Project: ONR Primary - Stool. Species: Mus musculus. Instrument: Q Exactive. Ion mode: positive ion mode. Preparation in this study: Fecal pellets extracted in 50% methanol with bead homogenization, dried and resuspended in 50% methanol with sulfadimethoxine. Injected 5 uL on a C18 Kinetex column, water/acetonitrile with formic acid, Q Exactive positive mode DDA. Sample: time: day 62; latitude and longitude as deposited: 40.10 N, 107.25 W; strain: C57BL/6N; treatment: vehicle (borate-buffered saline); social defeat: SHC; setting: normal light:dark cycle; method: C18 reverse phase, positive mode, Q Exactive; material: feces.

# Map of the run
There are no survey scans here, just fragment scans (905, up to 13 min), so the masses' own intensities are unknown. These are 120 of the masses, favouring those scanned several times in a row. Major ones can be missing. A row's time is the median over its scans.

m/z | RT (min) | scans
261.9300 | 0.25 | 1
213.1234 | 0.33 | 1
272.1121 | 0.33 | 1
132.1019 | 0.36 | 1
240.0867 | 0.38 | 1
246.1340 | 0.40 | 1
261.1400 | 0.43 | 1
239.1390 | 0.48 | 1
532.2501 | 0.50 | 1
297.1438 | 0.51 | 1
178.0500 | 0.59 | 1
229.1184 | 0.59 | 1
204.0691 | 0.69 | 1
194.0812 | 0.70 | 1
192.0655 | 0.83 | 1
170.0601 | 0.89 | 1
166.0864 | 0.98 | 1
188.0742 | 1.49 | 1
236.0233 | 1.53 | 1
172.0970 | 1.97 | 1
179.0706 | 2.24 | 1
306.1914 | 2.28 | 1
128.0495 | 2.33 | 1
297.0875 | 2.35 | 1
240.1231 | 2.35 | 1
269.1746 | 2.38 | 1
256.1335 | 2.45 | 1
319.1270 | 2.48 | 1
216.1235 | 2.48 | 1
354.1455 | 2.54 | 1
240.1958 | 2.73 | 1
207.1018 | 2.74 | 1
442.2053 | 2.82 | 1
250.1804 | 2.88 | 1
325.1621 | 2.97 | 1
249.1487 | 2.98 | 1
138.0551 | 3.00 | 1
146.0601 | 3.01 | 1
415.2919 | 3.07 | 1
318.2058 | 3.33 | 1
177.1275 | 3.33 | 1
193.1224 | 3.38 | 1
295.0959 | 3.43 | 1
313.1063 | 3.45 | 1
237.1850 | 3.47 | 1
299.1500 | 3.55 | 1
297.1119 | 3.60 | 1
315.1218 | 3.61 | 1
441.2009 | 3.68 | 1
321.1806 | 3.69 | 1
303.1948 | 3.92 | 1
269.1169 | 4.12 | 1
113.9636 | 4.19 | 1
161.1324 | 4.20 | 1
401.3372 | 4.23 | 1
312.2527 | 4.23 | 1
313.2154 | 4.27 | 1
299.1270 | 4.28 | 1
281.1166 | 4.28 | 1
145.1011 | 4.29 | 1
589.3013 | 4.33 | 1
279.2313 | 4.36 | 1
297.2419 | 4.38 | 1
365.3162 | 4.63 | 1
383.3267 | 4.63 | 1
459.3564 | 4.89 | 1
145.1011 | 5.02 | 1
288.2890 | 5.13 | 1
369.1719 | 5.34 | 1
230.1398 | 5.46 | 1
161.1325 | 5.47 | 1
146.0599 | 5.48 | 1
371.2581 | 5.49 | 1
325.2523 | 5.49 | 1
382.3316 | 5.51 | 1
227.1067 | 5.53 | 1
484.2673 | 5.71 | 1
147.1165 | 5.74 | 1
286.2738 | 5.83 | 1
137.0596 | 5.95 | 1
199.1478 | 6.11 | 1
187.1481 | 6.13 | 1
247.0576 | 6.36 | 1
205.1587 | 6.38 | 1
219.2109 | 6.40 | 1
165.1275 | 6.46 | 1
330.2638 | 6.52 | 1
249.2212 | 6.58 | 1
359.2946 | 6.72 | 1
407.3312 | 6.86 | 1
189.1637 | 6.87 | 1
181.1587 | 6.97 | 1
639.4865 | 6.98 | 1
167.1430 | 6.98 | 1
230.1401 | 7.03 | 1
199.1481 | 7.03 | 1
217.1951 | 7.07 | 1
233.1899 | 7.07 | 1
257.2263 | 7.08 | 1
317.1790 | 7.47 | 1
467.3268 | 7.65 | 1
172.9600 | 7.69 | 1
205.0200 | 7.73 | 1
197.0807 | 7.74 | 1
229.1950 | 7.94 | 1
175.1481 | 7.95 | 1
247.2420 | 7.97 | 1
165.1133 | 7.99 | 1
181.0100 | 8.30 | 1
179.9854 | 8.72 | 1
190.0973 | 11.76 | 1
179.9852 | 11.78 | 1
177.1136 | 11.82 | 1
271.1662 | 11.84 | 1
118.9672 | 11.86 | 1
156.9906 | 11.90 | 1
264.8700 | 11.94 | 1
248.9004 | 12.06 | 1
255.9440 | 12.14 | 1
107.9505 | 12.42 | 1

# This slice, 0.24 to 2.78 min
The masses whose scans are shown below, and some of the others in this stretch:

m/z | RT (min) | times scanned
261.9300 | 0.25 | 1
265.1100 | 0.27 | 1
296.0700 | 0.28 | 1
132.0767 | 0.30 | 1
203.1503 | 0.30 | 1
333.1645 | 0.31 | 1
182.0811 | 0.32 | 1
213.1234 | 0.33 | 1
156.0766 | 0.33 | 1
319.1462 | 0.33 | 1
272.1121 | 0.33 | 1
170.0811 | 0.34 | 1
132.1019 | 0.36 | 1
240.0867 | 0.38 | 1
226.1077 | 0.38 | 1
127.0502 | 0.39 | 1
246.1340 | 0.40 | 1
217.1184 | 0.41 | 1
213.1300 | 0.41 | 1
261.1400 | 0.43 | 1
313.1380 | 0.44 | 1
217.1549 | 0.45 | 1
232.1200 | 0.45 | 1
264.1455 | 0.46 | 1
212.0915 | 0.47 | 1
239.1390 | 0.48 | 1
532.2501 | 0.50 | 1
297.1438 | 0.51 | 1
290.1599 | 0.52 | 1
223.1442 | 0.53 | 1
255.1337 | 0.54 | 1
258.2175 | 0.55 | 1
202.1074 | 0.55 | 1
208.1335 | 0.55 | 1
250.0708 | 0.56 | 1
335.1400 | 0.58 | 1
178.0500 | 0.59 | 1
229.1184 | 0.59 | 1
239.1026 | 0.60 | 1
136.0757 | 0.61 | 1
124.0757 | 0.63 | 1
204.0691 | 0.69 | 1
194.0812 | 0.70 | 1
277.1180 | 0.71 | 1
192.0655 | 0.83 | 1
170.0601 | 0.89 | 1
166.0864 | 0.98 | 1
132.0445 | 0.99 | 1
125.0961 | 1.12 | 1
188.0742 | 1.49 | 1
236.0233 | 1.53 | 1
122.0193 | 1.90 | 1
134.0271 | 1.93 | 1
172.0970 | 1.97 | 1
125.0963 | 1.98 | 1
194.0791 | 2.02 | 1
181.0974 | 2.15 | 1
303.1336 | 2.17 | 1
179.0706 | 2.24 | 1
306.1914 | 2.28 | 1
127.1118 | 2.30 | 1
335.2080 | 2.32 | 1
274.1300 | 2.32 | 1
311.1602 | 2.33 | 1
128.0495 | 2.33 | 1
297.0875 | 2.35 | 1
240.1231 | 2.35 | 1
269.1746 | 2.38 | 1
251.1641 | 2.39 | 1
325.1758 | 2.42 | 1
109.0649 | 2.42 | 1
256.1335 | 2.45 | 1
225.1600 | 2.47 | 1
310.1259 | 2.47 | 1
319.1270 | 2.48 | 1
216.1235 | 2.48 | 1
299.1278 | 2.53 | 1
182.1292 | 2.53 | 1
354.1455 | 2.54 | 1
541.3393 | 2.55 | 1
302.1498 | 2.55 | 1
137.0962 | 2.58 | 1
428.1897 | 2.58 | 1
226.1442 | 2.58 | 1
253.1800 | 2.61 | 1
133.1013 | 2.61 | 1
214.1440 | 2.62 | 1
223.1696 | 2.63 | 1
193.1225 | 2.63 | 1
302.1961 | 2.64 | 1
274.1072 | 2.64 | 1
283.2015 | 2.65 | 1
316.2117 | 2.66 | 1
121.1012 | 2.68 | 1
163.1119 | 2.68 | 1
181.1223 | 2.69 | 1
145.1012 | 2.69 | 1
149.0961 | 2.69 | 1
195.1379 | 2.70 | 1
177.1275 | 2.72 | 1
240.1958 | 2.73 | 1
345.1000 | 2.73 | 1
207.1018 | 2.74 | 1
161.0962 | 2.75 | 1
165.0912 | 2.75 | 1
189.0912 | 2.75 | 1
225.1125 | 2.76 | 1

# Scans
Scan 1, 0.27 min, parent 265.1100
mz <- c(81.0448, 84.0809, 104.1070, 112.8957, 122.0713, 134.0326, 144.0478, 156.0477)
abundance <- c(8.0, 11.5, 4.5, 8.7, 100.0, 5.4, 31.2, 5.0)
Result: By mass alone: 122.0713 C6H8N3+, 84.0809 C5H10N+, 81.0448 C4H5N2+.

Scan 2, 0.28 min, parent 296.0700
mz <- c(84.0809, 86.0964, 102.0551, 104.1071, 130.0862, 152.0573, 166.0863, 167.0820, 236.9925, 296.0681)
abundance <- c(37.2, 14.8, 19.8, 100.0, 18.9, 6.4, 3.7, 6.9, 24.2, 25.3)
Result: Formula candidates: C12H14N3O4S+, score 0.79. The first would be C12H13N3O4S as [M+H]+. If C12H14N3O4S+: fragments: 167.0820 C8H11N2O2+, 102.0551 C4H8NO2+, 84.0809 C5H10N+.

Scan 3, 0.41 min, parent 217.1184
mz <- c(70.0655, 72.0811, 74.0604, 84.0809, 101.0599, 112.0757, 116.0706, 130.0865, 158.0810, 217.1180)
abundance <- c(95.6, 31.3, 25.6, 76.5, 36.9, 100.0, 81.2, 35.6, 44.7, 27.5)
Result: Likely formula C9H16N2O4 ([M+H]+, ion C9H17N2O4+). Confidence 0.97. Likely class: Carboxylic acids and derivatives.
Chance of each structure for C9H16N2O4 [M+H]+: 2,5-Bis(acetylamino)pentanoic acid, CC(=O)NCCCC(NC(C)=O)C(=O)O (0.21); none of these (0.79)
Fragment ions: 70.0655 = C4H8N+; 72.0811 = C4H10N+; 74.0604 = C3H8NO+; 84.0809 = C5H10N+; 101.0599 = C5H9O2+; 112.0757 = C6H10NO+; 116.0706 = C5H10NO2+; 130.0865 = C6H12NO2+ (loss of C3H5NO2); 158.0810 = C7H12NO3+ (loss of C2H5NO); 217.1180 = C9H17N2O4+ precursor

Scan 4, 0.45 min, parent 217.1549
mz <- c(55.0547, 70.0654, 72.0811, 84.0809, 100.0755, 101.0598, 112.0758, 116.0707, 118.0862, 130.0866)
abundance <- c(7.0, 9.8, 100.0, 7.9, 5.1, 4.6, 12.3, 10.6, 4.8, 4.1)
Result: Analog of ValylIsoleucine (CCC(C)C(NC(=O)C(N)C(C)C)C(=O)O); mass difference -14.0157, -CH2. So [M+H]+ of C10H20N2O3. The scaffold is a hypothesis.
Fragment ions: 55.0547 = C4H7+; 70.0654 = C4H8N+; 72.0811 = C4H10N+; 84.0809 = C5H10N+; 116.0707 = C5H10NO2+; 118.0862 = C5H12NO2+ (loss of C5H9NO)

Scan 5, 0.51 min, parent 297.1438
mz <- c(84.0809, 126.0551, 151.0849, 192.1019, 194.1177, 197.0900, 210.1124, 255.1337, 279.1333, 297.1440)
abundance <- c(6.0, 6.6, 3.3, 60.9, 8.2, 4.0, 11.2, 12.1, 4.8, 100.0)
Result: Likely formula C14H20N2O5 ([M+H]+, ion C14H21N2O5+). Confidence 0.86.
Chance of each structure for C14H20N2O5 [M+H]+: CC(=O)NC(CCCCn1cc(O)c(=O)cc1C)C(=O)O (in silico) (0.10); CC(=O)NC(CCCCn1ccc(=O)c(O)c1C)C(=O)O (in silico) (0.05); CC(=O)NC(CCCCNCC(=O)c1ccco1)C(=O)O (in silico) (0.03); none of these (0.82)
Fragment ions: 84.0809 = C5H10N+; 126.0551 = C6H8NO2+; 192.1019 = C11H14NO2+; 194.1177 = C11H16NO2+; 210.1124 = C11H16NO3+ (loss of C3H5NO2); 255.1337 = C12H19N2O4+ (loss of C2H2O); 279.1333 = C14H19N2O4+ (loss of H2O); 297.1440 = C14H21N2O5+ precursor

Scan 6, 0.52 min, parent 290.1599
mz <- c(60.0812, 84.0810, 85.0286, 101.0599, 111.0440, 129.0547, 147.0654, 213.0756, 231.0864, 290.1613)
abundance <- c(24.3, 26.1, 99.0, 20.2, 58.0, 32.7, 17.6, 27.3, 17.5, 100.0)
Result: CAR 6:1;O2, C13H23NO6, [M+H]+; acylcarnitine by its class-specific fragments.
Fragment ions: 60.0812 = C3H10N+; 84.0810 = C5H10N+; 85.0286 = C4H5O2+; 101.0599 = C5H9O2+; 111.0440 = C6H7O2+; 129.0547 = C6H9O3+; 147.0654 = C6H11O4+; 213.0756 = C10H13O5+; 231.0864 = C10H15O6+ (loss of C3H9N); 290.1613 = C13H24NO6+ precursor

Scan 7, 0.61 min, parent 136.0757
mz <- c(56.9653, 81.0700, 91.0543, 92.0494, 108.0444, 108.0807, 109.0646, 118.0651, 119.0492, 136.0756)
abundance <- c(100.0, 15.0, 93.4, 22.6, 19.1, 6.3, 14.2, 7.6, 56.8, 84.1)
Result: The ion is C8H10NO+. Confidence 1.00.
Fragment ions: 81.0700 = C6H9+ (loss of C2HNO); 91.0543 = C7H7+ (loss of CH3NO); 92.0494 = C6H6N+ (loss of C2H4O); 108.0444 = C6H6NO+ (loss of C2H4); 108.0807 = C7H10N+ (loss of CO); 109.0646 = C7H9O+ (loss of HCN); 118.0651 = C8H8N+ (loss of H2O); 119.0492 = C8H7O+ (loss of NH3); 136.0756 = C8H10NO+ precursor

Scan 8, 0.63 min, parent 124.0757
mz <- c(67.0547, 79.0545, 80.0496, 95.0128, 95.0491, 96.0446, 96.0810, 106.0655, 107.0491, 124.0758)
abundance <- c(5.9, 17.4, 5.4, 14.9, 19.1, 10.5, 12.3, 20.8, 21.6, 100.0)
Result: The ion is C7H10NO+. Confidence 1.00.
Fragment ions: 67.0547 = C5H7+ (loss of C2H3NO); 79.0545 = C6H7+ (loss of CH3NO); 80.0496 = C5H6N+ (loss of C2H4O); 95.0491 = C6H7O+ (loss of CH3N); 96.0446 = C5H6NO+ (loss of C2H4); 96.0810 = C6H10N+ (loss of CO); 106.0655 = C7H8N+ (loss of H2O); 107.0491 = C7H7O+ (loss of NH3); 124.0758 = C7H10NO+ precursor

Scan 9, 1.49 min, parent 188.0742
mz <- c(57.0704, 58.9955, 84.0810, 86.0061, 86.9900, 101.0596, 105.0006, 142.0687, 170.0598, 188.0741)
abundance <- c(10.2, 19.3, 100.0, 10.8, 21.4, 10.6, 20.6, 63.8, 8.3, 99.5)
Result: The ion is C8H14NO2S+. Confidence 0.98.
Fragment ions: 57.0704 = C4H9+; 58.9955 = C2H3S+; 84.0810 = C5H10N+; 86.0061 = C3H4NS+; 86.9900 = C3H3OS+; 101.0596 = C5H9O2+ (loss of C3H5NS); 105.0006 = C3H5O2S+ (loss of C5H9N); 142.0687 = C7H12NS+ (loss of CH2O2); 188.0741 = C8H14NO2S+ precursor

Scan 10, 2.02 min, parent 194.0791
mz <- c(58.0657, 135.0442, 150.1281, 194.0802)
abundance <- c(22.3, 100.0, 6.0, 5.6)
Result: By mass alone: 58.0657 C3H8N+.

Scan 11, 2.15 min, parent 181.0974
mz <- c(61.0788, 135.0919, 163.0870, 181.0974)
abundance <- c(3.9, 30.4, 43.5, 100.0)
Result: The ion is C9H13N2O2+. Confidence 0.99.
Fragment ions: 135.0919 = C8H11N2+ (loss of CH2O2); 163.0870 = C9H11N2O+ (loss of H2O); 181.0974 = C9H13N2O2+ precursor

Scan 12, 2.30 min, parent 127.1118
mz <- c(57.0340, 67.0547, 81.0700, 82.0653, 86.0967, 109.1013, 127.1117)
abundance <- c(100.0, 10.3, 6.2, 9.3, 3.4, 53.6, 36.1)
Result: The ion is C8H15O+. Confidence 1.00.
Fragment ions: 57.0340 = C3H5O+ (loss of C5H10); 67.0547 = C5H7+ (loss of C3H8O); 81.0700 = C6H9+ (loss of C2H6O); 109.1013 = C8H13+ (loss of H2O); 127.1117 = C8H15O+ precursor

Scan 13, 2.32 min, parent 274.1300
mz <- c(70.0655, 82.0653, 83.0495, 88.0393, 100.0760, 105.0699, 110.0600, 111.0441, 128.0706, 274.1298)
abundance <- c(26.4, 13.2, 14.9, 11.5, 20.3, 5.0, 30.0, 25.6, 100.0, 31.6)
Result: Formula C13H15N5O2 ([M+H]+), rings plus double bonds: 9. No structure assigned.
Fragment ions: 70.0655 = C4H8N+; 82.0653 = C5H8N+; 83.0495 = C5H7O+; 88.0393 = C3H6NO2+; 100.0760 = C5H10NO+; 105.0699 = C8H9+; 110.0600 = C6H8NO+; 111.0441 = C6H7O2+; 128.0706 = C6H10NO2+; 274.1298 = C13H16N5O2+ precursor

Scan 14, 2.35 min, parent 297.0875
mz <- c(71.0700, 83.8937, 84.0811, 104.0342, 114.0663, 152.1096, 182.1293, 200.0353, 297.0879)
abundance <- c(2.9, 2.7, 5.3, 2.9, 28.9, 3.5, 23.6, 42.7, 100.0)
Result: By mass alone: 114.0663 C4H8N3O+, 104.0342 C3H6NO3+, 84.0811 C5H10N+.

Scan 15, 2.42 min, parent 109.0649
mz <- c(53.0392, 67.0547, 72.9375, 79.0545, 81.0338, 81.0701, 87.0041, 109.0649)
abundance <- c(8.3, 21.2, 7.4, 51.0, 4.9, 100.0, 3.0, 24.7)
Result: The ion is C7H9O+. Confidence 1.00.
Fragment ions: 53.0392 = C4H5+ (loss of C3H4O); 67.0547 = C5H7+ (loss of C2H2O); 79.0545 = C6H7+ (loss of CH2O); 81.0338 = C5H5O+ (loss of C2H4); 81.0701 = C6H9+ (loss of CO); 109.0649 = C7H9O+ precursor

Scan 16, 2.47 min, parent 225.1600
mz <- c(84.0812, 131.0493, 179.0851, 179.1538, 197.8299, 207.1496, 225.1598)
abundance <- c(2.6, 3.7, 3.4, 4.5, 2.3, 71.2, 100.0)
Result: Likely formula C12H20N2O2 ([M+H]+, ion C12H21N2O2+). Confidence 0.94.
Chance of each structure for C12H20N2O2 [M+H]+: 8-(1-methylimidazol-2-yl)octanoic acid, Cn1ccnc1CCCCCCCC(=O)O (0.15); none of these (0.85)
Fragment ions: 179.1538 = C11H19N2+ (loss of CH2O2); 207.1496 = C12H19N2O+ (loss of H2O); 225.1598 = C12H21N2O2+ precursor

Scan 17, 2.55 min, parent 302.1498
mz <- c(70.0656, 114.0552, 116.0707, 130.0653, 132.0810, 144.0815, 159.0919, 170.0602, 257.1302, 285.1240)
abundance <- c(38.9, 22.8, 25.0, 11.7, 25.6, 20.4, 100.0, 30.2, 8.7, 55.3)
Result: C16H19N3O3, [M+H]+: trp-pro or an isomer (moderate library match). NC(Cc1c[nH]c2ccccc12)C(=O)N1CCCC1C(=O)O.
Fragment ions: 132.0810 = C9H10N+; 144.0815 = C10H10N+; 159.0919 = C10H11N2+; 170.0602 = C11H8NO+; 285.1240 = C16H17N2O3+ (loss of NH3)

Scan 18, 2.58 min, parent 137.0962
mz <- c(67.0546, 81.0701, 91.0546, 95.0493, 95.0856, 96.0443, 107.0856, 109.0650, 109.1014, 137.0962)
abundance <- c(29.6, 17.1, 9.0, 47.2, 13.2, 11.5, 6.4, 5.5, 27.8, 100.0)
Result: The ion is C9H13O+. Confidence 1.00.
Fragment ions: 67.0546 = C5H7+ (loss of C4H6O); 81.0701 = C6H9+ (loss of C3H4O); 91.0546 = C7H7+ (loss of C2H6O); 95.0493 = C6H7O+ (loss of C3H6); 95.0856 = C7H11+ (loss of C2H2O); 107.0856 = C8H11+ (loss of CH2O); 109.0650 = C7H9O+ (loss of C2H4); 109.1014 = C8H13+ (loss of CO); 137.0962 = C9H13O+ precursor

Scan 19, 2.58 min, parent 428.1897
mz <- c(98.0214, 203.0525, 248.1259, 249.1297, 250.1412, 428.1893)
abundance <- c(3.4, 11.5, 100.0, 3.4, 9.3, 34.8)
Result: Likely formula C18H31NO9 ([M+Na]+, ion C18H31NNaO9+). Confidence 0.91.
Fragment ions: 203.0525 = C6H12NaO6+; 248.1259 = C12H19NNaO3+; 250.1412 = C12H21NNaO3+; 428.1893 = C18H31NNaO9+ precursor

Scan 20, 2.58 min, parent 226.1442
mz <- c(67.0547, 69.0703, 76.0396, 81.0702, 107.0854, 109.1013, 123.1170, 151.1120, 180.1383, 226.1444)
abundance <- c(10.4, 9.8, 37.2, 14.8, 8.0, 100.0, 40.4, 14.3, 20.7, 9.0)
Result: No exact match. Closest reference: *N=CC(=O)O with * = one 8:1 acyl chain ([M+H]+ 198.1125), shifted by +28.0313 (+C2H4). Likely C12H19NO3, observed as [M+H]+. The scaffold is a hypothesis.
Fragment ions: 67.0547 = C5H7+; 76.0396 = C2H6NO2+; 81.0702 = C6H9+; 107.0854 = C8H11+; 109.1013 = C8H13+; 123.1170 = C9H15+; 151.1120 = C10H15O+ (loss of C2H5NO2); 180.1383 = C11H18NO+ (loss of CH2O2); 226.1444 = C12H20NO3+ precursor

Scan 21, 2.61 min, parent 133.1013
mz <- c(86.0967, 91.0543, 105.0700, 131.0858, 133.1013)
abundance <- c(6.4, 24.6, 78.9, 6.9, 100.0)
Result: The ion is C10H13+. Confidence 1.00.
Fragment ions: 91.0543 = C7H7+ (loss of C3H6); 105.0700 = C8H9+ (loss of C2H4); 133.1013 = C10H13+ precursor

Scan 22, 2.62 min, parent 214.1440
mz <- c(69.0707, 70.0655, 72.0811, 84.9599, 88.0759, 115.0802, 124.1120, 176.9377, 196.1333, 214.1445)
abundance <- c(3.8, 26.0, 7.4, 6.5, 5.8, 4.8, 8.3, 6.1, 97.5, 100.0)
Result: The ion is C11H20NO3+. Confidence 0.99.
Fragment ions: 70.0655 = C4H8N+; 72.0811 = C4H10N+; 88.0759 = C4H10NO+; 124.1120 = C8H14N+ (loss of C3H6O3); 196.1333 = C11H18NO2+ (loss of H2O); 214.1445 = C11H20NO3+ precursor

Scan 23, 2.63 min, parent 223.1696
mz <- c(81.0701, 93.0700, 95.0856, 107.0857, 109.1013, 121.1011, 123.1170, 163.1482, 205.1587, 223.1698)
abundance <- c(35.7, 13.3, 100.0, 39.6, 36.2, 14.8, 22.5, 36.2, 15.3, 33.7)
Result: The ion is C14H23O2+. Confidence 1.00.
Fragment ions: 81.0701 = C6H9+; 93.0700 = C7H9+; 95.0856 = C7H11+; 107.0857 = C8H11+; 109.1013 = C8H13+; 121.1011 = C9H13+; 123.1170 = C9H15+; 163.1482 = C12H19+ (loss of C2H4O2); 205.1587 = C14H21O+ (loss of H2O); 223.1698 = C14H23O2+ precursor

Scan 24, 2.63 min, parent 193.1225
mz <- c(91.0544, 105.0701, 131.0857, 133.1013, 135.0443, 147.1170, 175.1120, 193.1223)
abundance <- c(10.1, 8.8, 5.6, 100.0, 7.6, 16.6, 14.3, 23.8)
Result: The ion is C12H17O2+. Confidence 1.00.
Chance of each structure for C12H16O2 [M+H]+: CC(=O)OC1CC2CC1C1CC=CC21 (0.17); C=C(C)C1C=CC2(C)OC(=O)CC2C1 (0.06); none of these (0.77)
Fragment ions: 91.0544 = C7H7+; 105.0701 = C8H9+ (loss of C4H8O2); 131.0857 = C10H11+ (loss of C2H6O2); 133.1013 = C10H13+ (loss of C2H4O2); 135.0443 = C8H7O2+ (loss of C4H10); 147.1170 = C11H15+ (loss of CH2O2); 175.1120 = C12H15O+ (loss of H2O); 193.1223 = C12H17O2+ precursor

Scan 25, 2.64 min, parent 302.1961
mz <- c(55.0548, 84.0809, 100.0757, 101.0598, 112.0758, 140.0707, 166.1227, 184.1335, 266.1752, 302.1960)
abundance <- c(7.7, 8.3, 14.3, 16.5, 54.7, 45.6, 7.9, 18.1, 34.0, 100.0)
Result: Likely formula C15H27NO5 ([M+H]+, ion C15H28NO5+). Confidence 0.93.
Fragment ions: 55.0548 = C4H7+; 84.0809 = C5H10N+; 100.0757 = C5H10NO+; 101.0598 = C5H9O2+; 112.0758 = C6H10NO+; 140.0707 = C7H10NO2+; 166.1227 = C10H16NO+; 184.1335 = C10H18NO2+; 266.1752 = C15H24NO3+ (loss of 2 H2O); 302.1960 = C15H28NO5+ precursor

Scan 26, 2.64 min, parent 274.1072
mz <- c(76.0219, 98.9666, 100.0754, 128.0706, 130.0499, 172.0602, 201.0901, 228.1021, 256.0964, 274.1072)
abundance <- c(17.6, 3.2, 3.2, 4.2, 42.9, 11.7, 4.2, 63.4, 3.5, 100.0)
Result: Ion formula probably C15H16NO4+. Confidence 0.80.
Fragment ions: 100.0754 = C5H10NO+; 128.0706 = C6H10NO2+; 130.0499 = C5H8NO3+; 172.0602 = C7H10NO4+; 228.1021 = C14H14NO2+ (loss of CH2O2); 256.0964 = C15H14NO3+ (loss of H2O); 274.1072 = C15H16NO4+ precursor

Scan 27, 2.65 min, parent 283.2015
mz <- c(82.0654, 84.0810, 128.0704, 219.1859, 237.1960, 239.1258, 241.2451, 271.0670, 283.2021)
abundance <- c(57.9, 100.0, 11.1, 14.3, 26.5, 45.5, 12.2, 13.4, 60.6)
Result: The ion is C15H27N2O3+. Confidence 0.99. Likely class: Carboxylic acids and derivatives.
Fragment ions: 82.0654 = C5H8N+; 84.0810 = C5H10N+; 128.0704 = C6H10NO2+; 219.1859 = C14H23N2+ (loss of CH2O2 + H2O); 237.1960 = C14H25N2O+ (loss of CH2O2); 283.2021 = C15H27N2O3+ precursor

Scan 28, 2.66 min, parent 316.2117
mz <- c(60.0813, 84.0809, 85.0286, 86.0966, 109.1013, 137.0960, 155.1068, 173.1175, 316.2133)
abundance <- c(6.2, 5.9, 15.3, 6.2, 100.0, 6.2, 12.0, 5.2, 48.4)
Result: The ion is C16H30NO5+. Confidence 1.00.
Fragment ions: 60.0813 = C3H10N+; 84.0809 = C5H10N+; 85.0286 = C4H5O2+; 86.0966 = C5H12N+; 109.1013 = C8H13+; 137.0960 = C9H13O+; 155.1068 = C9H15O2+; 173.1175 = C9H17O3+; 316.2133 = C16H30NO5+ precursor

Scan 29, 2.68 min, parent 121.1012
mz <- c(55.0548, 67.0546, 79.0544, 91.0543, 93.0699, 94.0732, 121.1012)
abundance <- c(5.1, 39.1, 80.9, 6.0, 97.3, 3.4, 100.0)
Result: The ion is C9H13+. Confidence 1.00.
Fragment ions: 55.0548 = C4H7+ (loss of C5H6); 67.0546 = C5H7+ (loss of C4H6); 79.0544 = C6H7+ (loss of C3H6); 91.0543 = C7H7+ (loss of C2H6); 93.0699 = C7H9+ (loss of C2H4); 121.1012 = C9H13+ precursor

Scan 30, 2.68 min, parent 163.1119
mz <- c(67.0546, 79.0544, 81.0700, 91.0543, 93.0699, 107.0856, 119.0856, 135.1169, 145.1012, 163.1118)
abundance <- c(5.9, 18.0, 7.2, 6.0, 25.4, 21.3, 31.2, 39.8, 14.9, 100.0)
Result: The ion is C11H15O+. Confidence 1.00.
Fragment ions: 67.0546 = C5H7+ (loss of C6H8O); 79.0544 = C6H7+ (loss of C5H8O); 81.0700 = C6H9+ (loss of C5H6O); 91.0543 = C7H7+ (loss of C4H8O); 93.0699 = C7H9+ (loss of C4H6O); 107.0856 = C8H11+ (loss of C3H4O); 119.0856 = C9H11+ (loss of C2H4O); 135.1169 = C10H15+ (loss of CO); 145.1012 = C11H13+ (loss of H2O); 163.1118 = C11H15O+ precursor

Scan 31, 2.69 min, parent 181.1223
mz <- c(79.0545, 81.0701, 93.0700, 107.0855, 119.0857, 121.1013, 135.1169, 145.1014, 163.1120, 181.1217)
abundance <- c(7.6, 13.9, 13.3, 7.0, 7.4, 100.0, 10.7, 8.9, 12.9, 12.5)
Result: The ion is C11H17O2+. Confidence 1.00.
Fragment ions: 79.0545 = C6H7+; 81.0701 = C6H9+; 93.0700 = C7H9+ (loss of C4H8O2); 107.0855 = C8H11+ (loss of C3H6O2); 119.0857 = C9H11+ (loss of C2H6O2); 121.1013 = C9H13+ (loss of C2H4O2); 135.1169 = C10H15+ (loss of CH2O2); 145.1014 = C11H13+ (loss of 2 H2O); 163.1120 = C11H15O+ (loss of H2O); 181.1217 = C11H17O2+ precursor

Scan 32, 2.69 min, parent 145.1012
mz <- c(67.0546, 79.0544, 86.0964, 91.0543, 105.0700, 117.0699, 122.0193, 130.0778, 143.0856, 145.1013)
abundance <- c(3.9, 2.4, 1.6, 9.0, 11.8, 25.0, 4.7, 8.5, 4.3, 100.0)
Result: The ion is C11H13+. Confidence 1.00.
Fragment ions: 67.0546 = C5H7+ (loss of C6H6); 79.0544 = C6H7+ (loss of C5H6); 91.0543 = C7H7+ (loss of C4H6); 105.0700 = C8H9+ (loss of C3H4); 117.0699 = C9H9+ (loss of C2H4); 130.0778 = C10H10+•; 145.1013 = C11H13+ precursor

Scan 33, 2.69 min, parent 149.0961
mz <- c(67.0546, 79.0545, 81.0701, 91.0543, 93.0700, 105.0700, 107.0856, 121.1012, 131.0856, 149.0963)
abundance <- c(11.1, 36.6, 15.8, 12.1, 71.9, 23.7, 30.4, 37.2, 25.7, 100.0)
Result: The ion is C10H13O+. Confidence 1.00.
Fragment ions: 67.0546 = C5H7+ (loss of C5H6O); 79.0545 = C6H7+ (loss of C4H6O); 81.0701 = C6H9+ (loss of C4H4O); 91.0543 = C7H7+ (loss of C3H6O); 93.0700 = C7H9+ (loss of C3H4O); 105.0700 = C8H9+ (loss of C2H4O); 107.0856 = C8H11+ (loss of C2H2O); 121.1012 = C9H13+ (loss of CO); 131.0856 = C10H11+ (loss of H2O); 149.0963 = C10H13O+ precursor

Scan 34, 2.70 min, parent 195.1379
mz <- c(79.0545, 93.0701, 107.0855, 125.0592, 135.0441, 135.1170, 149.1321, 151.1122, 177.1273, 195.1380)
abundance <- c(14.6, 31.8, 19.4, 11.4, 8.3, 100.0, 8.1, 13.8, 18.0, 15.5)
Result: The ion is C12H19O2+. Confidence 1.00.
Fragment ions: 79.0545 = C6H7+; 93.0701 = C7H9+; 107.0855 = C8H11+ (loss of C4H8O2); 125.0592 = C7H9O2+ (loss of C5H10); 135.1170 = C10H15+ (loss of C2H4O2); 149.1321 = C11H17+ (loss of CH2O2); 151.1122 = C10H15O+ (loss of C2H4O); 177.1273 = C12H17O+ (loss of H2O); 195.1380 = C12H19O2+ precursor

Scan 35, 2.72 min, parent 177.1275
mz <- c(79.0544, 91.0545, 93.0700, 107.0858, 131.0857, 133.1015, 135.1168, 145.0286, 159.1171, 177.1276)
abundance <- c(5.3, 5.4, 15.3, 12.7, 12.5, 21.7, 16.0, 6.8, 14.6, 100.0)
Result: The ion is C12H17O+. Confidence 1.00.
Fragment ions: 79.0544 = C6H7+ (loss of C6H10O); 91.0545 = C7H7+ (loss of C5H10O); 93.0700 = C7H9+ (loss of C5H8O); 107.0858 = C8H11+ (loss of C4H6O); 131.0857 = C10H11+ (loss of C2H6O); 133.1015 = C10H13+ (loss of C2H4O); 135.1168 = C10H15+ (loss of C2H2O); 159.1171 = C12H15+ (loss of H2O); 177.1276 = C12H17O+ precursor

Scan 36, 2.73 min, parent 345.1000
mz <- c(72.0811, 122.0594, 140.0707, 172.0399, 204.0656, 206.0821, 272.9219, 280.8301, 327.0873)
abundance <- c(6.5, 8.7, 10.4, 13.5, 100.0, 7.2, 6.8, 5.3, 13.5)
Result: Formula candidates: C18H18ClN2O3+, score 0.19. By mass alone: 140.0707 C7H10NO2+, 72.0811 C4H10N+.

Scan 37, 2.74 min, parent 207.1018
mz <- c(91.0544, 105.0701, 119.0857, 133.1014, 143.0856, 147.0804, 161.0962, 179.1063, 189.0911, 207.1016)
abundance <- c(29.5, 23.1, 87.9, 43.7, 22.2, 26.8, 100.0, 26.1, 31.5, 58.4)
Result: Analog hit: 2-Methyl-3-methoxy-4-phenylbutyric acid | COC(Cc1ccccc1)C(C)C(=O)O | [M+H]+ | delta -2.0157 | -H2. So [M+H]+ of C12H14O3. The link is tentative.
Fragment ions: 91.0544 = C7H7+; 105.0701 = C8H9+; 119.0857 = C9H11+ (loss of C3H4O3); 133.1014 = C10H13+ (loss of C2H2O3); 143.0856 = C11H11+ (loss of CH2O2 + H2O); 147.0804 = C10H11O+ (loss of C2H4O2); 161.0962 = C11H13O+ (loss of CH2O2); 179.1063 = C11H15O2+ (loss of CO); 189.0911 = C12H13O2+ (loss of H2O); 207.1016 = C12H15O3+ precursor

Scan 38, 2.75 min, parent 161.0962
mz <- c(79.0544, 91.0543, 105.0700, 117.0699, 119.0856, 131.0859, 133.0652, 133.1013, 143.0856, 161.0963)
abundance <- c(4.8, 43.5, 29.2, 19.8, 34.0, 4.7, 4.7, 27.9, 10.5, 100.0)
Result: The ion is C11H13O+. Confidence 1.00.
Fragment ions: 79.0544 = C6H7+ (loss of C5H6O); 91.0543 = C7H7+ (loss of C4H6O); 105.0700 = C8H9+ (loss of C3H4O); 117.0699 = C9H9+ (loss of C2H4O); 119.0856 = C9H11+ (loss of C2H2O); 131.0859 = C10H11+ (loss of CH2O); 133.0652 = C9H9O+ (loss of C2H4); 133.1013 = C10H13+ (loss of CO); 143.0856 = C11H11+ (loss of H2O); 161.0963 = C11H13O+ precursor

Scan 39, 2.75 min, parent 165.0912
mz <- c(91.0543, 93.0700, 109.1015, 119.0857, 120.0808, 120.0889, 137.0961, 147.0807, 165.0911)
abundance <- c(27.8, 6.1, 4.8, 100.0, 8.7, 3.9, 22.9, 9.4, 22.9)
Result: The ion is C10H13O2+. Confidence 1.00.
Fragment ions: 91.0543 = C7H7+ (loss of C3H6O2); 93.0700 = C7H9+ (loss of C3H4O2); 109.1015 = C8H13+ (loss of C2O2); 119.0857 = C9H11+ (loss of CH2O2); 137.0961 = C9H13O+ (loss of CO); 147.0807 = C10H11O+ (loss of H2O); 165.0911 = C10H13O2+ precursor

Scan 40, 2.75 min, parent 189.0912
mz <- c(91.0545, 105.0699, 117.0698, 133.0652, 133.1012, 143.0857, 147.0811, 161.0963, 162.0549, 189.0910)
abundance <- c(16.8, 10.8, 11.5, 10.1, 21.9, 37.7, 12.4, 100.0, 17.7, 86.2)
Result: Appears at about the same time as scan 37, and the two masses fit one molecule, C12H14O3, as [M+H]+ there and [M+H-H2O]+ here. The ion is then C12H13O2+.
Fragment ions: 91.0545 = C7H7+ (loss of C5H6O2); 105.0699 = C8H9+ (loss of C4H4O2); 117.0698 = C9H9+ (loss of C3H4O2); 133.0652 = C9H9O+ (loss of C3H4O); 133.1012 = C10H13+ (loss of C2O2); 143.0857 = C11H11+ (loss of CH2O2); 147.0811 = C10H11O+ (loss of C2H2O); 161.0963 = C11H13O+ (loss of CO); 189.0910 = C12H13O2+ precursor

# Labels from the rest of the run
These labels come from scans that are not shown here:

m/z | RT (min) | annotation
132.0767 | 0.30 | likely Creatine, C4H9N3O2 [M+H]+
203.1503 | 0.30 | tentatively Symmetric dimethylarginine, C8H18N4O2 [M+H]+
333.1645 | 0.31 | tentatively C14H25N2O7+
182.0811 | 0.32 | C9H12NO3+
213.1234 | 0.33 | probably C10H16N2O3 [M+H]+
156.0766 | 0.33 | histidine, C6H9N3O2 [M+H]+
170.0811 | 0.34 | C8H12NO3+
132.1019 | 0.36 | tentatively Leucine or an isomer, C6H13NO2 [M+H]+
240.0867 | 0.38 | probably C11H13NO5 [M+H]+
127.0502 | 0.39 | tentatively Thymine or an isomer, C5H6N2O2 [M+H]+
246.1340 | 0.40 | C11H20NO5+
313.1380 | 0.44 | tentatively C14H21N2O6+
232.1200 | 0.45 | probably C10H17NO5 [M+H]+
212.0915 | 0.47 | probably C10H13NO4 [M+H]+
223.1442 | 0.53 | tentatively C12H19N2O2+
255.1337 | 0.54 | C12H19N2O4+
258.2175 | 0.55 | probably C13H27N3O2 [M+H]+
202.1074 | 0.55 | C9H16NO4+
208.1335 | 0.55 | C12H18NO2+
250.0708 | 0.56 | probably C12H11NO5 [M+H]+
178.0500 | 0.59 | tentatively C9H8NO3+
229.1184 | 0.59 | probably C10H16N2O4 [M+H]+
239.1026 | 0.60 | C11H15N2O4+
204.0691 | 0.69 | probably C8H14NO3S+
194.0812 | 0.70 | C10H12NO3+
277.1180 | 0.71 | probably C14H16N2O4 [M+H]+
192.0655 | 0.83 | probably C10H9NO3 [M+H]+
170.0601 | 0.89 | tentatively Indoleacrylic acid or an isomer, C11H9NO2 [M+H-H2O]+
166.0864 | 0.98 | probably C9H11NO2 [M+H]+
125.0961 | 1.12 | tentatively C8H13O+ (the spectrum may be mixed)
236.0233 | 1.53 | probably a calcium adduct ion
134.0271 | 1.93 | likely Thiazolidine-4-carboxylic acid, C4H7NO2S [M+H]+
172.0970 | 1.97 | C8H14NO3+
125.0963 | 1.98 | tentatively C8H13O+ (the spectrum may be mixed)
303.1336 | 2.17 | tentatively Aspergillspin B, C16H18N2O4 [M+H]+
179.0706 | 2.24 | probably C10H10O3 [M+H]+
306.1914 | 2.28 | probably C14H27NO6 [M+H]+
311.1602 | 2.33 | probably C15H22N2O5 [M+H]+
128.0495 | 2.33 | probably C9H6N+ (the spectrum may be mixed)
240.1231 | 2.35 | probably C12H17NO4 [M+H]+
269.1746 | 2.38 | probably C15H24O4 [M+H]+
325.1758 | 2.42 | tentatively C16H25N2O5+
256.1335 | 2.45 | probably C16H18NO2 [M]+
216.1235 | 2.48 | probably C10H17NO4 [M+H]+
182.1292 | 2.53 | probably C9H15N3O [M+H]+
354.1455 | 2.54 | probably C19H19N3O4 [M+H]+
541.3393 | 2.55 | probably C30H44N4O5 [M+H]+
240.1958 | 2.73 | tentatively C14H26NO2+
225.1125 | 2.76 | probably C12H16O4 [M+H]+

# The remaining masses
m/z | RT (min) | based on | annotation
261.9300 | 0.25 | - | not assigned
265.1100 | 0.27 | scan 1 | not assigned
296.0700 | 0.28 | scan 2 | not assigned
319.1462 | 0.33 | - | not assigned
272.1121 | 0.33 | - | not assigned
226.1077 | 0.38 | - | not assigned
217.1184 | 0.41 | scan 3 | probably C9H16N2O4 [M+H]+
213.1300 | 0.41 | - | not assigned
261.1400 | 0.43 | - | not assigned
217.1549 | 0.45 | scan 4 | probably C10H20N2O3 [M+H]+
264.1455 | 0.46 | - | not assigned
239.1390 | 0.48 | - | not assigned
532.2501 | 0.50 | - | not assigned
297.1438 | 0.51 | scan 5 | probably C14H20N2O5 [M+H]+
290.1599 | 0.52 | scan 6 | CAR 6:1;O2, C13H23NO6 [M+H]+
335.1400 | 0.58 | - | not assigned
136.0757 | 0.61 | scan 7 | C8H10NO+
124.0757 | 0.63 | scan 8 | C7H10NO+
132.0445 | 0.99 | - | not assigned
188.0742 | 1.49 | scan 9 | C8H14NO2S+
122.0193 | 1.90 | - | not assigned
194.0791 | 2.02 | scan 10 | not assigned
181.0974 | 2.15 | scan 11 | C9H13N2O2+
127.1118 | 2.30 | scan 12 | C8H15O+
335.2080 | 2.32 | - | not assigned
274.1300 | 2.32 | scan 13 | probably C13H15N5O2 [M+H]+
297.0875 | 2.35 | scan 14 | not assigned
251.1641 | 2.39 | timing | probably [M+H-H2O]+ of the molecule that gives 269.1746 (C15H24O4)
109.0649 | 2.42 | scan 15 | C7H9O+
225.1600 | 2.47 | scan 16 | probably C12H20N2O2 [M+H]+
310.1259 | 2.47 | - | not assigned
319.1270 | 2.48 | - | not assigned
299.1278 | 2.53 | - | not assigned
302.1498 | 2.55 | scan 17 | tentatively trp-pro or an isomer, C16H19N3O3 [M+H]+
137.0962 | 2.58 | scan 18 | C9H13O+
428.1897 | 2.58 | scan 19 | probably C18H31NO9 [M+Na]+
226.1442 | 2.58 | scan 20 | probably C12H19NO3 [M+H]+
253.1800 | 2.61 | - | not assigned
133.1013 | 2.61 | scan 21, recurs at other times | C10H13+ (perhaps background, or a peak's tail)
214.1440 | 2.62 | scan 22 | C11H20NO3+
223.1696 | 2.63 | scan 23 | C14H23O2+
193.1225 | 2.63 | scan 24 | C12H17O2+
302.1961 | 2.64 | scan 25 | probably C15H27NO5 [M+H]+
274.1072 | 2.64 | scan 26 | tentatively C15H16NO4+
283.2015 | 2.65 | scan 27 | C15H27N2O3+
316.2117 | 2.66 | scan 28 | C16H30NO5+
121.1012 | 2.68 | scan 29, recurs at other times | C9H13+ (perhaps background, or a peak's tail)
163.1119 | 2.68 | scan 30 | C11H15O+
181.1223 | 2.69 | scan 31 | C11H17O2+
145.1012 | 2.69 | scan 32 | C11H13+
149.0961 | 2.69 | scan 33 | C10H13O+
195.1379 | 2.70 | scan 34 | C12H19O2+
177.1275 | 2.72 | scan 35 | C12H17O+
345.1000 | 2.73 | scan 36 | not assigned
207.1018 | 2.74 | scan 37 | probably C12H14O3 [M+H]+
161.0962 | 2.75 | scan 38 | C11H13O+
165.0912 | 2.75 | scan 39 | C10H13O2+
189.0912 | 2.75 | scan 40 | C12H13O2+

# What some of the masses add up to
- At 2.38 min, 2 masses probably come from one molecule, C15H24O4: 269.1746 [M+H]+ and 251.1641 [M+H-H2O]+.